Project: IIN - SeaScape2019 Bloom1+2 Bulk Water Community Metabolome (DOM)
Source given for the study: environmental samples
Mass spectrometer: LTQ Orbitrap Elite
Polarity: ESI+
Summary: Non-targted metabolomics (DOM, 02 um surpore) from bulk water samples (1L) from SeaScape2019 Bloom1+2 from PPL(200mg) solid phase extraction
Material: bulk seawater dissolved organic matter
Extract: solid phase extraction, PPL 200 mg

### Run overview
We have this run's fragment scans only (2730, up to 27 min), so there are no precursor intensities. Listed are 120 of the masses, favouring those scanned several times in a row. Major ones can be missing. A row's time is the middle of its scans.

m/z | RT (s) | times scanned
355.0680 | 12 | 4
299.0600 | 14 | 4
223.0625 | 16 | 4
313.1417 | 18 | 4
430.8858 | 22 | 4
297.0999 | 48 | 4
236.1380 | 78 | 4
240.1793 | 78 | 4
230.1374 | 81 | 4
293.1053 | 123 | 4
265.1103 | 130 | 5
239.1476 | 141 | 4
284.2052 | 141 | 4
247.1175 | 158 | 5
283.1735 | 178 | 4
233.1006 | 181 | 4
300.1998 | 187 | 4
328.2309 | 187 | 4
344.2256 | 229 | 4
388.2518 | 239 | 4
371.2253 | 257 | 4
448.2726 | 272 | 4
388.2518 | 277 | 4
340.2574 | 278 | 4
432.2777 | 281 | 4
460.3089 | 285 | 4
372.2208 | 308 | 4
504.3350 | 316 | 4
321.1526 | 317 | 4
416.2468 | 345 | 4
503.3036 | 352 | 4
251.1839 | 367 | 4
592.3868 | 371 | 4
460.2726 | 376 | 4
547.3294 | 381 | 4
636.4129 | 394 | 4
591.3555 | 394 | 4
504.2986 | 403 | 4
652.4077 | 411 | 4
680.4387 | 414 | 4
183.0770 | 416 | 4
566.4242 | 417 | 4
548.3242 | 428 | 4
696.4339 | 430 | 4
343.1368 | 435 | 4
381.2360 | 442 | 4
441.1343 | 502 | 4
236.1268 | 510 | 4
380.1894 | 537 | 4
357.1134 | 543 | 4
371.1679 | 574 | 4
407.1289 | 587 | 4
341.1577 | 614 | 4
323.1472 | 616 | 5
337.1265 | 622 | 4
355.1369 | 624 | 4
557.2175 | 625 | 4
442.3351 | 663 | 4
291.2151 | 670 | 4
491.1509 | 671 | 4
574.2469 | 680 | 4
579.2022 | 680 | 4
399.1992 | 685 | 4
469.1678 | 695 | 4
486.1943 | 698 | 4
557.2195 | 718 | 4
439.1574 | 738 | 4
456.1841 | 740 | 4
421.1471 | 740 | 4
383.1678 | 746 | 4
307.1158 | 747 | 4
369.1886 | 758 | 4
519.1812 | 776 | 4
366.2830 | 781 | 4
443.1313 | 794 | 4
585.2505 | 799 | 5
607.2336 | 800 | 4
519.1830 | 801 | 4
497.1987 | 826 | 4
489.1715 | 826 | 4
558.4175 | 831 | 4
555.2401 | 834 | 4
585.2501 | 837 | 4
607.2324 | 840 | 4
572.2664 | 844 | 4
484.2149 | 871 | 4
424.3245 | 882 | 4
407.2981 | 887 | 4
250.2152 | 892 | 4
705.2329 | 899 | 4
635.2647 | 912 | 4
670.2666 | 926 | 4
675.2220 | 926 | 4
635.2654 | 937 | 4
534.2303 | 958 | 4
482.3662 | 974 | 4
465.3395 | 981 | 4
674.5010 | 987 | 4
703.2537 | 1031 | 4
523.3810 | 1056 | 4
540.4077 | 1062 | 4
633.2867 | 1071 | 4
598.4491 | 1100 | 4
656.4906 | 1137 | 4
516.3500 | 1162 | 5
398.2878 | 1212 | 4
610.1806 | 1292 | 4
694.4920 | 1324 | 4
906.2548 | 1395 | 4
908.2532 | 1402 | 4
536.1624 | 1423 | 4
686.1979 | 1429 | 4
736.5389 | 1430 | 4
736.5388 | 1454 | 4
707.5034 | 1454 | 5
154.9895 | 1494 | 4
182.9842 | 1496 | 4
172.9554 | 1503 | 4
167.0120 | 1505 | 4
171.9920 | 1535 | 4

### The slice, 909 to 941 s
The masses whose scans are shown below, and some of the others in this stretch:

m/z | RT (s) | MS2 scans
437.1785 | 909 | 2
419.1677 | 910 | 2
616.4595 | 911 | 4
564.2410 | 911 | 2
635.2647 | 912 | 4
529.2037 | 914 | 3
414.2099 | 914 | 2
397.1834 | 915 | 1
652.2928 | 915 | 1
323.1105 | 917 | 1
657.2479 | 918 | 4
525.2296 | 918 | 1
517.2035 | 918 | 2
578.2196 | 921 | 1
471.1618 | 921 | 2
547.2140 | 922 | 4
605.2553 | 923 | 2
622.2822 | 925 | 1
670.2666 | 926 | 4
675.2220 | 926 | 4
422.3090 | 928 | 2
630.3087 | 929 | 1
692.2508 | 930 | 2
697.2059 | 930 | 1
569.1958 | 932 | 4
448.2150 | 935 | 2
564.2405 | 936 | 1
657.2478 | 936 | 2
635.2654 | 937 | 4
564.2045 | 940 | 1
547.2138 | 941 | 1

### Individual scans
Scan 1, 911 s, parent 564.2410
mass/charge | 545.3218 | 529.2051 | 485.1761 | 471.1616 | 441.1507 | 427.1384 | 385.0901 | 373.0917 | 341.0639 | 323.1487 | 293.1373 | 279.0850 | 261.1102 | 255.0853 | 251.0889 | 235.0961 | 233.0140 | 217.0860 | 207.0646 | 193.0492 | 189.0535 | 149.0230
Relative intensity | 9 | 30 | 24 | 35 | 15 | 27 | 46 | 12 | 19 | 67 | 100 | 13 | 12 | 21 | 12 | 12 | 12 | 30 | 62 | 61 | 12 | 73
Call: Likely formula C28H34O11 ([M+NH4]+, ion C28H38NO11+). Estimated probability 0.96.
Fragment ions:
- 149.0230 C8H5O3+
- 189.0535 C11H9O3+
- 193.0492 C10H9O4+
- 207.0646 C11H11O4+
- 217.0860 C13H13O3+
- 235.0961 C13H15O4+
- 255.0853 C12H15O6+
- 261.1102 C15H17O4+
- 279.0850 C14H15O6+
- 293.1373 C16H21O5+
- 323.1487 C17H23O6+
- 529.2051 C28H33O10+ (loss of H2O + NH3)

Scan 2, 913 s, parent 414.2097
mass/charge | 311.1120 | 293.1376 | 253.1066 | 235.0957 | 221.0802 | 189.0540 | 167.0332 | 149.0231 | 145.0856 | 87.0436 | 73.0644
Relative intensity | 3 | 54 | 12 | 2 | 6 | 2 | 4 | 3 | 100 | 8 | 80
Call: Likely formula C20H28O8 ([M+NH4]+, ion C20H32NO8+). Estimated probability 0.90. Class: Benzene and substituted derivatives.
Fragment ions:
- 73.0644 C4H9O+
- 87.0436 C4H7O2+
- 145.0856 C7H13O3+
- 167.0332 C8H7O4+
- 221.0802 C12H13O4+
- 253.1066 C13H17O5+
- 293.1376 C16H21O5+

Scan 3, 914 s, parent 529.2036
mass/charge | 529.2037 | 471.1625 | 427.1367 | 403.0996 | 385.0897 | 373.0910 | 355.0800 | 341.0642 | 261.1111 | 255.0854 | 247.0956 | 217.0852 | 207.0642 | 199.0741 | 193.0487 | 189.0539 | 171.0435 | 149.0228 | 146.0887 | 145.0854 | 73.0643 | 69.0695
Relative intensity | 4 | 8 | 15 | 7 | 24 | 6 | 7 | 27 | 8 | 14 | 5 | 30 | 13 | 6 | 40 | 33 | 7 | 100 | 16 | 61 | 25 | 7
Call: Appears at about the same time as scan 1, and together they fit one molecule, C28H34O11, as [M+NH4]+ there and [M+H-H2O]+ here. That would make the ion C28H33O10+.
Fragment ions:
- 69.0695 C5H9+
- 73.0643 C4H9O+
- 145.0854 C7H13O3+
- 149.0228 C8H5O3+
- 171.0435 C11H7O2+
- 189.0539 C11H9O3+
- 193.0487 C10H9O4+
- 199.0741 C13H11O2+
- 207.0642 C11H11O4+
- 217.0852 C13H13O3+
- 247.0956 C14H15O4+
- 255.0854 C12H15O6+
- 261.1111 C15H17O4+
- 341.0642 C18H13O7+
- 355.0800 C19H15O7+
- 373.0910 C19H17O8+
- 385.0897 C20H17O8+
- 403.0996 C20H19O9+
- 427.1367 C23H23O8+
- 471.1625 C25H27O9+ (loss of C3H6O)
- 529.2037 C28H33O10+ precursor

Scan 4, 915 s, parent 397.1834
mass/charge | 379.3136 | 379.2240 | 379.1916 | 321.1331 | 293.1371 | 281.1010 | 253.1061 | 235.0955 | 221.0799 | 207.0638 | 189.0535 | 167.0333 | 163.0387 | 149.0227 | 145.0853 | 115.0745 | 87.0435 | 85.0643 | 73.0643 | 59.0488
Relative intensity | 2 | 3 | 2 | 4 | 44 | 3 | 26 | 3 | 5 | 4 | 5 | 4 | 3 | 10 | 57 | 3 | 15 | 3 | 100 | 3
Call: Comes out with scan 2, and the two masses fit one molecule, C20H28O8, as [M+NH4]+ there and [M+H]+ here. So this ion is probably C20H29O8+.
Fragment ions:
- 73.0643 C4H9O+
- 87.0435 C4H7O2+
- 145.0853 C7H13O3+
- 149.0227 C8H5O3+
- 167.0333 C8H7O4+
- 189.0535 C11H9O3+
- 207.0638 C11H11O4+
- 221.0799 C12H13O4+
- 253.1061 C13H17O5+
- 293.1371 C16H21O5+

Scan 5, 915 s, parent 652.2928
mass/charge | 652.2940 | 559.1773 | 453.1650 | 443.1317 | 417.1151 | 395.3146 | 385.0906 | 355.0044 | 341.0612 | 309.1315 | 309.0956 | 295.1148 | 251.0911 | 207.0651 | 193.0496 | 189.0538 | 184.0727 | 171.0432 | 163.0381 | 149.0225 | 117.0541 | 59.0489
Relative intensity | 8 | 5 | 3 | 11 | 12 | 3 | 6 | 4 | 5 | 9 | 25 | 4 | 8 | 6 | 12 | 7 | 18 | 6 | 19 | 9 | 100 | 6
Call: Ion formula probably C32H46NO13+. Another ion of the same compound would help confirm this. Estimated probability 0.77.
Fragment ions:
- 59.0489 C3H7O+
- 117.0541 C5H9O3+
- 149.0225 C8H5O3+
- 163.0381 C9H7O3+
- 171.0432 C11H7O2+
- 189.0538 C11H9O3+
- 193.0496 C10H9O4+
- 207.0651 C11H11O4+
- 251.0911 C13H15O5+
- 309.0956 C15H17O7+
- 309.1315 C16H21O6+
- 652.2940 C32H46NO13+ precursor

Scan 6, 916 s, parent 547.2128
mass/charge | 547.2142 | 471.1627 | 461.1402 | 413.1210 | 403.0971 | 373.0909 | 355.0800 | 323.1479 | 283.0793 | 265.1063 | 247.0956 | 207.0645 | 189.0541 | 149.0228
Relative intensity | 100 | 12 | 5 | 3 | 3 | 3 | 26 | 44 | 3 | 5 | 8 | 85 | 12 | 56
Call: Ion formula probably C28H35O11+. Estimated probability 0.58.
Fragment ions:
- 149.0228 C8H5O3+
- 189.0541 C11H9O3+
- 207.0645 C11H11O4+
- 247.0956 C14H15O4+
- 265.1063 C14H17O5+
- 323.1479 C17H23O6+
- 355.0800 C19H15O7+
- 471.1627 C25H27O9+ (loss of C3H8O2)
- 547.2142 C28H35O11+ precursor

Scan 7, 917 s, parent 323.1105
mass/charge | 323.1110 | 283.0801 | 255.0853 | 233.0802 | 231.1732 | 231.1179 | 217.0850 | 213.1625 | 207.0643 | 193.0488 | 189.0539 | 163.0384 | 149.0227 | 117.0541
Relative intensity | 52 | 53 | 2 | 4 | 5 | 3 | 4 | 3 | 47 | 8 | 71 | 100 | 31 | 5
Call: Ion formula probably C16H19O7+. Estimated probability 0.74.
Fragment ions:
- 117.0541 C5H9O3+
- 149.0227 C8H5O3+
- 163.0384 C9H7O3+
- 189.0539 C11H9O3+
- 193.0488 C10H9O4+
- 207.0643 C11H11O4+
- 233.0802 C13H13O4+ (loss of C3H6O3)
- 283.0801 C13H15O7+ (loss of C3H4)
- 323.1110 C16H19O7+ precursor

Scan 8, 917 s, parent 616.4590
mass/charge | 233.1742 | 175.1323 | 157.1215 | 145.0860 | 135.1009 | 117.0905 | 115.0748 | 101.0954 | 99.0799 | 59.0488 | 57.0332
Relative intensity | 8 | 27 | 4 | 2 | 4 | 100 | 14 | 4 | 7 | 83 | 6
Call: [M+NH4]+ of C30H62O11, probably PPG (10), CC(O)COC(C)COC(C)COC(C)COC(C)COC(C)COC(C)COC(C)COC(C)COC(C)CO. Estimated probability 0.81. Class: Organooxygen compounds.
Candidates for C30H62O11 [M+NH4]+, with the chance of each:
- PPG (10), CC(O)COC(C)COC(C)COC(C)COC(C)COC(C)COC(C)COC(C)COC(C)COC(C)CO (0.81)
- CC(O)COC(C)COC(C)COC(C)COC(C)COCC(C)OCC(C)OCC(C)OCC(C)OCC(C)O (0.06)
- something else (0.13)
Fragment ions:
- 57.0332 C3H5O+
- 59.0488 C3H7O+
- 99.0799 C6H11O+
- 115.0748 C6H11O2+
- 117.0905 C6H13O2+
- 135.1009 C6H15O3+
- 175.1323 C9H19O3+
- 233.1742 C12H25O4+

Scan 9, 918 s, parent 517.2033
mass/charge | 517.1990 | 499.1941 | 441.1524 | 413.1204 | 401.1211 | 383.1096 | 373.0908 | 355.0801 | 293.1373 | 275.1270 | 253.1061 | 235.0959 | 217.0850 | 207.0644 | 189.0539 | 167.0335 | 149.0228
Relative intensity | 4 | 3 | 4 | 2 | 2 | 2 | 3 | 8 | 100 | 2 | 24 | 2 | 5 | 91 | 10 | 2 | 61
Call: Likely formula C27H32O10 ([M+H]+, ion C27H33O10+). Estimated probability 0.85.
Fragment ions:
- 149.0228 C8H5O3+
- 189.0539 C11H9O3+
- 207.0644 C11H11O4+
- 217.0850 C13H13O3+
- 253.1061 C13H17O5+
- 293.1373 C16H21O5+
- 355.0801 C19H15O7+
- 517.1990 C27H33O10+ precursor

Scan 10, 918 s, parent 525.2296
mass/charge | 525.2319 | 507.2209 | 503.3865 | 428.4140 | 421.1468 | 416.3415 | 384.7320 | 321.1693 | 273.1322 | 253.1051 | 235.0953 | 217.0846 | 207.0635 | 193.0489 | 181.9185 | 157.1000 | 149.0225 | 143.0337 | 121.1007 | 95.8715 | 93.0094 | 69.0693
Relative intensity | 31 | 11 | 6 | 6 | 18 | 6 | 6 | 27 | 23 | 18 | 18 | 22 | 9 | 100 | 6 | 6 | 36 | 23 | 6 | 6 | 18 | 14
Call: Ion formula probably C26H37O11+. Estimated probability 0.63.
Fragment ions:
- 69.0693 C5H9+
- 121.1007 C9H13+
- 143.0337 C6H7O4+
- 149.0225 C8H5O3+
- 157.1000 C12H13+
- 193.0489 C10H9O4+
- 207.0635 C11H11O4+
- 217.0846 C13H13O3+
- 235.0953 C13H15O4+
- 253.1051 C13H17O5+
- 273.1322 C13H21O6+
- 321.1693 C18H25O5+
- 421.1468 C21H25O9+
- 507.2209 C26H35O10+ (loss of H2O)
- 525.2319 C26H37O11+ precursor

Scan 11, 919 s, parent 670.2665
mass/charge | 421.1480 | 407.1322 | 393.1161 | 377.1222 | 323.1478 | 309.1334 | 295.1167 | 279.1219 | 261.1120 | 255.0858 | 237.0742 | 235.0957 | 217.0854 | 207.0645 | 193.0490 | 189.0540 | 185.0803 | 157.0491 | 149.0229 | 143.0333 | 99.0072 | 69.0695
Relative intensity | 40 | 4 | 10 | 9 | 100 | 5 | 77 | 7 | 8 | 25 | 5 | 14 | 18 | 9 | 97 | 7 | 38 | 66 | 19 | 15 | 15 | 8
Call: Likely formula C31H40O15 ([M+NH4]+, ion C31H44NO15+). Estimated probability 0.82.
Fragment ions:
- 69.0695 C5H9+
- 99.0072 C4H3O3+
- 143.0333 C6H7O4+
- 149.0229 C8H5O3+
- 157.0491 C7H9O4+
- 185.0803 C9H13O4+
- 189.0540 C11H9O3+
- 193.0490 C10H9O4+
- 207.0645 C11H11O4+
- 217.0854 C13H13O3+
- 235.0957 C13H15O4+
- 237.0742 C12H13O5+
- 255.0858 C12H15O6+
- 261.1120 C15H17O4+
- 279.1219 C15H19O5+
- 295.1167 C15H19O6+
- 323.1478 C17H23O6+
- 377.1222 C19H21O8+
- 393.1161 C19H21O9+
- 407.1322 C20H23O9+
- 421.1480 C21H25O9+

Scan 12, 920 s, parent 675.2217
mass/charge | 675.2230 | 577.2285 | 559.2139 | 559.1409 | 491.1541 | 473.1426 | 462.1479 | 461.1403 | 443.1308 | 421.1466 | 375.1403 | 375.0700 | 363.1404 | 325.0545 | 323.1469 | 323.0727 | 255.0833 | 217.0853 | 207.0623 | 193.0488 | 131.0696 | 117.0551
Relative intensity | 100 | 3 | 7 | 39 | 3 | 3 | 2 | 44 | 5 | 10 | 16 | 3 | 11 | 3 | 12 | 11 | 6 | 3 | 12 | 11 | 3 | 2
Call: Appears at about the same time as scan 11, and together they fit one molecule, C31H40O15, as [M+NH4]+ there and [M+Na]+ here. The ion is then C31H40NaO15+.
Fragment ions:
- 117.0551 C5H9O3+
- 131.0696 C6H11O3+
- 193.0488 C10H9O4+
- 207.0623 C9H12NaO4+
- 217.0853 C13H13O3+
- 255.0833 C10H16NaO6+
- 323.0727 C13H16NaO8+
- 323.1469 C17H23O6+
- 325.0545 C14H13O9+
- 363.1404 C17H24NaO7+
- 375.0700 C18H15O9+
- 375.1403 C18H24NaO7+
- 421.1466 C21H25O9+
- 461.1403 C21H26NaO10+
- 473.1426 C24H25O10+
- 491.1541 C24H27O11+
- 559.1409 C25H28NaO13+
- 675.2230 C31H40NaO15+ precursor

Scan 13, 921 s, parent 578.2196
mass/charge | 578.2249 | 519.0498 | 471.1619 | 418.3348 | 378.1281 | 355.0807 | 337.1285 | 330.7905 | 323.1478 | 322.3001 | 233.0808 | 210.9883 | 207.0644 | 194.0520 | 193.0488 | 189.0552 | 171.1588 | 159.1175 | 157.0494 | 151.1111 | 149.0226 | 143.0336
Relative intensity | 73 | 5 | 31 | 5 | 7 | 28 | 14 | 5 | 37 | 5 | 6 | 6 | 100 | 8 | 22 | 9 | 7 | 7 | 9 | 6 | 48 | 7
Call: Fragments with one fitting formula: 151.1111 C10H15O+, 143.0336 C6H7O4+. Formula: undetermined. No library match.

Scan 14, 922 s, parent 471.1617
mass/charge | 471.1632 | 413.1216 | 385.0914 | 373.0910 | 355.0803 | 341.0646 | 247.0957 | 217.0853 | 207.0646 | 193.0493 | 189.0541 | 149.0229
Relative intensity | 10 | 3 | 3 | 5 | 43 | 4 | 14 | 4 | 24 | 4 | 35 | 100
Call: Ion formula probably C25H27O9+. Estimated probability 0.67.
Fragment ions:
- 149.0229 C8H5O3+
- 189.0541 C11H9O3+
- 207.0646 C11H11O4+
- 217.0853 C13H13O3+
- 247.0957 C14H15O4+
- 341.0646 C18H13O7+
- 355.0803 C19H15O7+
- 373.0910 C19H17O8+ (loss of C6H10O)
- 471.1632 C25H27O9+ precursor

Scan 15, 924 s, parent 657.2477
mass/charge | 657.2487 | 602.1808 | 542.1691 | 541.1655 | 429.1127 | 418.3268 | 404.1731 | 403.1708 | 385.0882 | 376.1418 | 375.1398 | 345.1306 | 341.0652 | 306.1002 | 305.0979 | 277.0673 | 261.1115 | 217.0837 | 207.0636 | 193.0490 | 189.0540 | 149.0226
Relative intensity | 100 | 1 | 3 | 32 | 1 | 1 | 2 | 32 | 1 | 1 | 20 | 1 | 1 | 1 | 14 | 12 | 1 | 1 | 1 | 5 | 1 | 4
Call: Likely formula C32H42O13 ([M+Na]+, ion C32H42NaO13+). Estimated probability 0.95.
Fragment ions:
- 149.0226 C8H5O3+
- 193.0490 C10H9O4+
- 207.0636 C11H11O4+
- 261.1115 C15H17O4+
- 277.0673 C12H14NaO6+
- 305.0979 C14H18NaO6+
- 375.1398 C18H24NaO7+
- 403.1708 C20H28NaO7+
- 541.1655 C26H30NaO11+
- 657.2487 C32H42NaO13+ precursor

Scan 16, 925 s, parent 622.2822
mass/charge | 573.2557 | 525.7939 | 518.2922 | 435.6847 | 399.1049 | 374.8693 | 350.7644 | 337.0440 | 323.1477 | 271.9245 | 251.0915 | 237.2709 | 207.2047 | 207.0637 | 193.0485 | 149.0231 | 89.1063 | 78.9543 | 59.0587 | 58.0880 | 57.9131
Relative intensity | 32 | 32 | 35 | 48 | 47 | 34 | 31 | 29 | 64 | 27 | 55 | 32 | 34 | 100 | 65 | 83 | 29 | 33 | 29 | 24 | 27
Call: Ion formula probably C31H44NO12+.

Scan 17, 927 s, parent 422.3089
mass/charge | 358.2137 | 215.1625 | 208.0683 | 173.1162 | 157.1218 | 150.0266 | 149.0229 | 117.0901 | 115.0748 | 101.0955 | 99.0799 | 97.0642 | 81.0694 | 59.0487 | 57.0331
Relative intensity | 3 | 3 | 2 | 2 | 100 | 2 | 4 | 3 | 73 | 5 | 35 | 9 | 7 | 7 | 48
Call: Likely formula C21H40O7 ([M+NH4]+, ion C21H44NO7+). Estimated probability 0.92.
Fragment ions:
- 57.0331 C3H5O+
- 59.0487 C3H7O+
- 81.0694 C6H9+
- 97.0642 C6H9O+
- 99.0799 C6H11O+
- 101.0955 C6H13O+
- 115.0748 C6H11O2+
- 149.0229 C8H5O3+
- 157.1218 C9H17O2+

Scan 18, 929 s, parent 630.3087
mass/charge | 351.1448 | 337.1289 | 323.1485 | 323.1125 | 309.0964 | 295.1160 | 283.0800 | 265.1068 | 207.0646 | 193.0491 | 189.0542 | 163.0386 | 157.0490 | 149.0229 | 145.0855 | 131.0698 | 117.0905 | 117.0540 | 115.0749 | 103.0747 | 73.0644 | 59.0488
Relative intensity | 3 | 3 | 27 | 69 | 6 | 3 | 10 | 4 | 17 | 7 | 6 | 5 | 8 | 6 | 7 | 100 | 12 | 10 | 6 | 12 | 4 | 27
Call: Likely formula C30H44O13 ([M+NH4]+, ion C30H48NO13+). Estimated probability 0.84.
Fragment ions:
- 59.0488 C3H7O+
- 73.0644 C4H9O+
- 103.0747 C5H11O2+
- 115.0749 C6H11O2+
- 117.0540 C5H9O3+
- 117.0905 C6H13O2+
- 131.0698 C6H11O3+
- 145.0855 C7H13O3+
- 149.0229 C8H5O3+
- 157.0490 C7H9O4+
- 163.0386 C9H7O3+
- 189.0542 C11H9O3+
- 193.0491 C10H9O4+
- 207.0646 C11H11O4+
- 283.0800 C13H15O7+
- 309.0964 C15H17O7+
- 323.1485 C17H23O6+

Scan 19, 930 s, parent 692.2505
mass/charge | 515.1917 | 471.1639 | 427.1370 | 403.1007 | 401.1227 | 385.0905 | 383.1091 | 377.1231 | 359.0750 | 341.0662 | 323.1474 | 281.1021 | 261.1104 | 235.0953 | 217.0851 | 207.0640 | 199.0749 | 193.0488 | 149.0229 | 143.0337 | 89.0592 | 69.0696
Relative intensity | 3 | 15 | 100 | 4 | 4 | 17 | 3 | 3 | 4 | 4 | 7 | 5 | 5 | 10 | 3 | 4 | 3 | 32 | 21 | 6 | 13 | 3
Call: Likely formula C33H38O15 ([M+NH4]+, ion C33H42NO15+). Estimated probability 0.87.
Fragment ions:
- 89.0592 C4H9O2+
- 143.0337 C6H7O4+
- 149.0229 C8H5O3+
- 193.0488 C10H9O4+
- 207.0640 C11H11O4+
- 235.0953 C13H15O4+
- 261.1104 C15H17O4+
- 323.1474 C17H23O6+
- 359.0750 C18H15O8+
- 385.0905 C20H17O8+
- 427.1370 C23H23O8+
- 471.1639 C25H27O9+

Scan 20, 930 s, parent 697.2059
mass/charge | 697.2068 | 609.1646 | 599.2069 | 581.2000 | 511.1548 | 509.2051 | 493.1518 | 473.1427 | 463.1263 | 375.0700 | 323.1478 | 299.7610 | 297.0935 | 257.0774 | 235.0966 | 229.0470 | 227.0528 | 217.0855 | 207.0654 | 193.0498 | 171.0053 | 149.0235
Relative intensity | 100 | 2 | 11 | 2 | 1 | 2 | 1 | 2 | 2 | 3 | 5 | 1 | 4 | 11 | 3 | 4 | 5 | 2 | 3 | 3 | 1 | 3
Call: Appears at about the same time as scan 11, and the two masses fit one molecule, C31H40O15, as [M+NH4]+ there and [M+2Na-H]+ here. Going by this scan only: Likely formula C33H38O15 ([M+Na]+, ion C33H38NaO15+). Estimated probability 0.73.
Fragment ions:
- 149.0235 C8H5O3+
- 193.0498 C10H9O4+
- 217.0855 C13H13O3+
- 229.0470 C11H10NaO4+
- 257.0774 C13H14NaO4+
- 297.0935 C12H18NaO7+
- 323.1478 C17H23O6+
- 375.0700 C18H15O9+
- 473.1427 C24H25O10+
- 493.1518 C18H30NaO14+
- 511.1548 C25H28NaO10+
- 581.2000 C31H33O11+
- 599.2069 C29H36NaO12+ (loss of C4H2O3)
- 697.2068 C33H38NaO15+ precursor

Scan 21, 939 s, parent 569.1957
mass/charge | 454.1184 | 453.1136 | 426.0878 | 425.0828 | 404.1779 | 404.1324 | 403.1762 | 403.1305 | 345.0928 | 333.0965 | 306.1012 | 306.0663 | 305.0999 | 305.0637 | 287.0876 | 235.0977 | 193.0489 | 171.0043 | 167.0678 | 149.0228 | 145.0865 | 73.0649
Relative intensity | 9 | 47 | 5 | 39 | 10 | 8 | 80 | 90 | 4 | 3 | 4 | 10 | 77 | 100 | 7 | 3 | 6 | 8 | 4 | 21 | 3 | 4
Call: Likely formula C28H34O11 ([M+Na]+, ion C28H34NaO11+). Estimated probability 0.96.
Fragment ions:
- 73.0649 C4H9O+
- 149.0228 C8H5O3+
- 193.0489 C10H9O4+
- 287.0876 C14H16NaO5+
- 305.0637 C15H13O7+
- 305.0999 C16H17O6+
- 425.0828 C20H18NaO9+
- 453.1136 C22H22NaO9+

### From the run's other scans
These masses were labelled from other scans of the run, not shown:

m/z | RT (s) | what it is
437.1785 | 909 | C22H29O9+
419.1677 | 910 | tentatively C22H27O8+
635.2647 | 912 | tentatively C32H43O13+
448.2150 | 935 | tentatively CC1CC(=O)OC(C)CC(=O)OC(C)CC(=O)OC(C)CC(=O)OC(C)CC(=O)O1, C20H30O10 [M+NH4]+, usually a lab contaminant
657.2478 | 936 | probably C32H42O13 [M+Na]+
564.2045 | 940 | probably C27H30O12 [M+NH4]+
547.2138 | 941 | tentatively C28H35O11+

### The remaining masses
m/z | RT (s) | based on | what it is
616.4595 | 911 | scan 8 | likely PPG (10), C30H62O11 [M+NH4]+, usually a lab contaminant
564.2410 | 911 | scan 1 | probably C28H34O11 [M+NH4]+
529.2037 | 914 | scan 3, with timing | probably [M+H-H2O]+ of the molecule that gives 564.2410 (C28H34O11)
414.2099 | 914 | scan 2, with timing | probably [M+NH4]+ of the molecule that gives 397.1834 (C20H28O8)
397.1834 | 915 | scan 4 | probably C20H28O8 [M+H]+
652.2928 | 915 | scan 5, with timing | probably [M+NH4]+ of the molecule that gives 657.2479 (C32H42O13)
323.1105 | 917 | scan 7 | tentatively C16H19O7+
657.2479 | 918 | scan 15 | probably C32H42O13 [M+Na]+
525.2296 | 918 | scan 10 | tentatively C26H37O11+
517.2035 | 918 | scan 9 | probably C27H32O10 [M+H]+
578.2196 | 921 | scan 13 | unknown
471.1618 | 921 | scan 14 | tentatively C25H27O9+
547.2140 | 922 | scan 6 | tentatively C28H35O11+
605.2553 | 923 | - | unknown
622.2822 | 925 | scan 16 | tentatively C31H44NO12+
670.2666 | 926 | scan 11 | probably C31H40O15 [M+NH4]+
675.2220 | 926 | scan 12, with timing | probably [M+Na]+ of the molecule that gives 670.2666 (C31H40O15)
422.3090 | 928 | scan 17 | probably C21H40O7 [M+NH4]+
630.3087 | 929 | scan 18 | probably C30H44O13 [M+NH4]+
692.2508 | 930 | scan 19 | probably C33H38O15 [M+NH4]+
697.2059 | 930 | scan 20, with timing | probably C33H38O15 [M+Na]+, though it may just be [M+2Na-H]+ of the molecule that gives 670.2666 (C31H40O15)
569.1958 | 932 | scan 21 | probably C28H34O11 [M+Na]+
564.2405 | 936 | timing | probably [M+NH4]+ of the molecule that gives 569.1958 (C28H34O11)
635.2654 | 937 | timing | probably [M+H]+ of the molecule that gives 657.2478 (C32H42O13)

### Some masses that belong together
- At 911 s, 2 masses probably come from one molecule, C28H34O11: 564.2410 [M+NH4]+ and 529.2037 [M+H-H2O]+.
- At 915 s, 2 masses probably come from one molecule, C20H28O8: 397.1834 [M+H]+ and 414.2099 [M+NH4]+.
- At 918 s, 2 masses probably come from one molecule, C32H42O13: 657.2479 [M+Na]+ and 652.2928 [M+NH4]+.
- At 926 s, 2 masses probably come from one molecule, C31H40O15: 670.2666 [M+NH4]+ and 675.2220 [M+Na]+.
- At 932 s, 2 masses probably come from one molecule, C28H34O11: 569.1958 [M+Na]+ and 564.2405 [M+NH4]+.
- At 936 s, 2 masses probably come from one molecule, C32H42O13: 657.2478 [M+Na]+ and 635.2654 [M+H]+.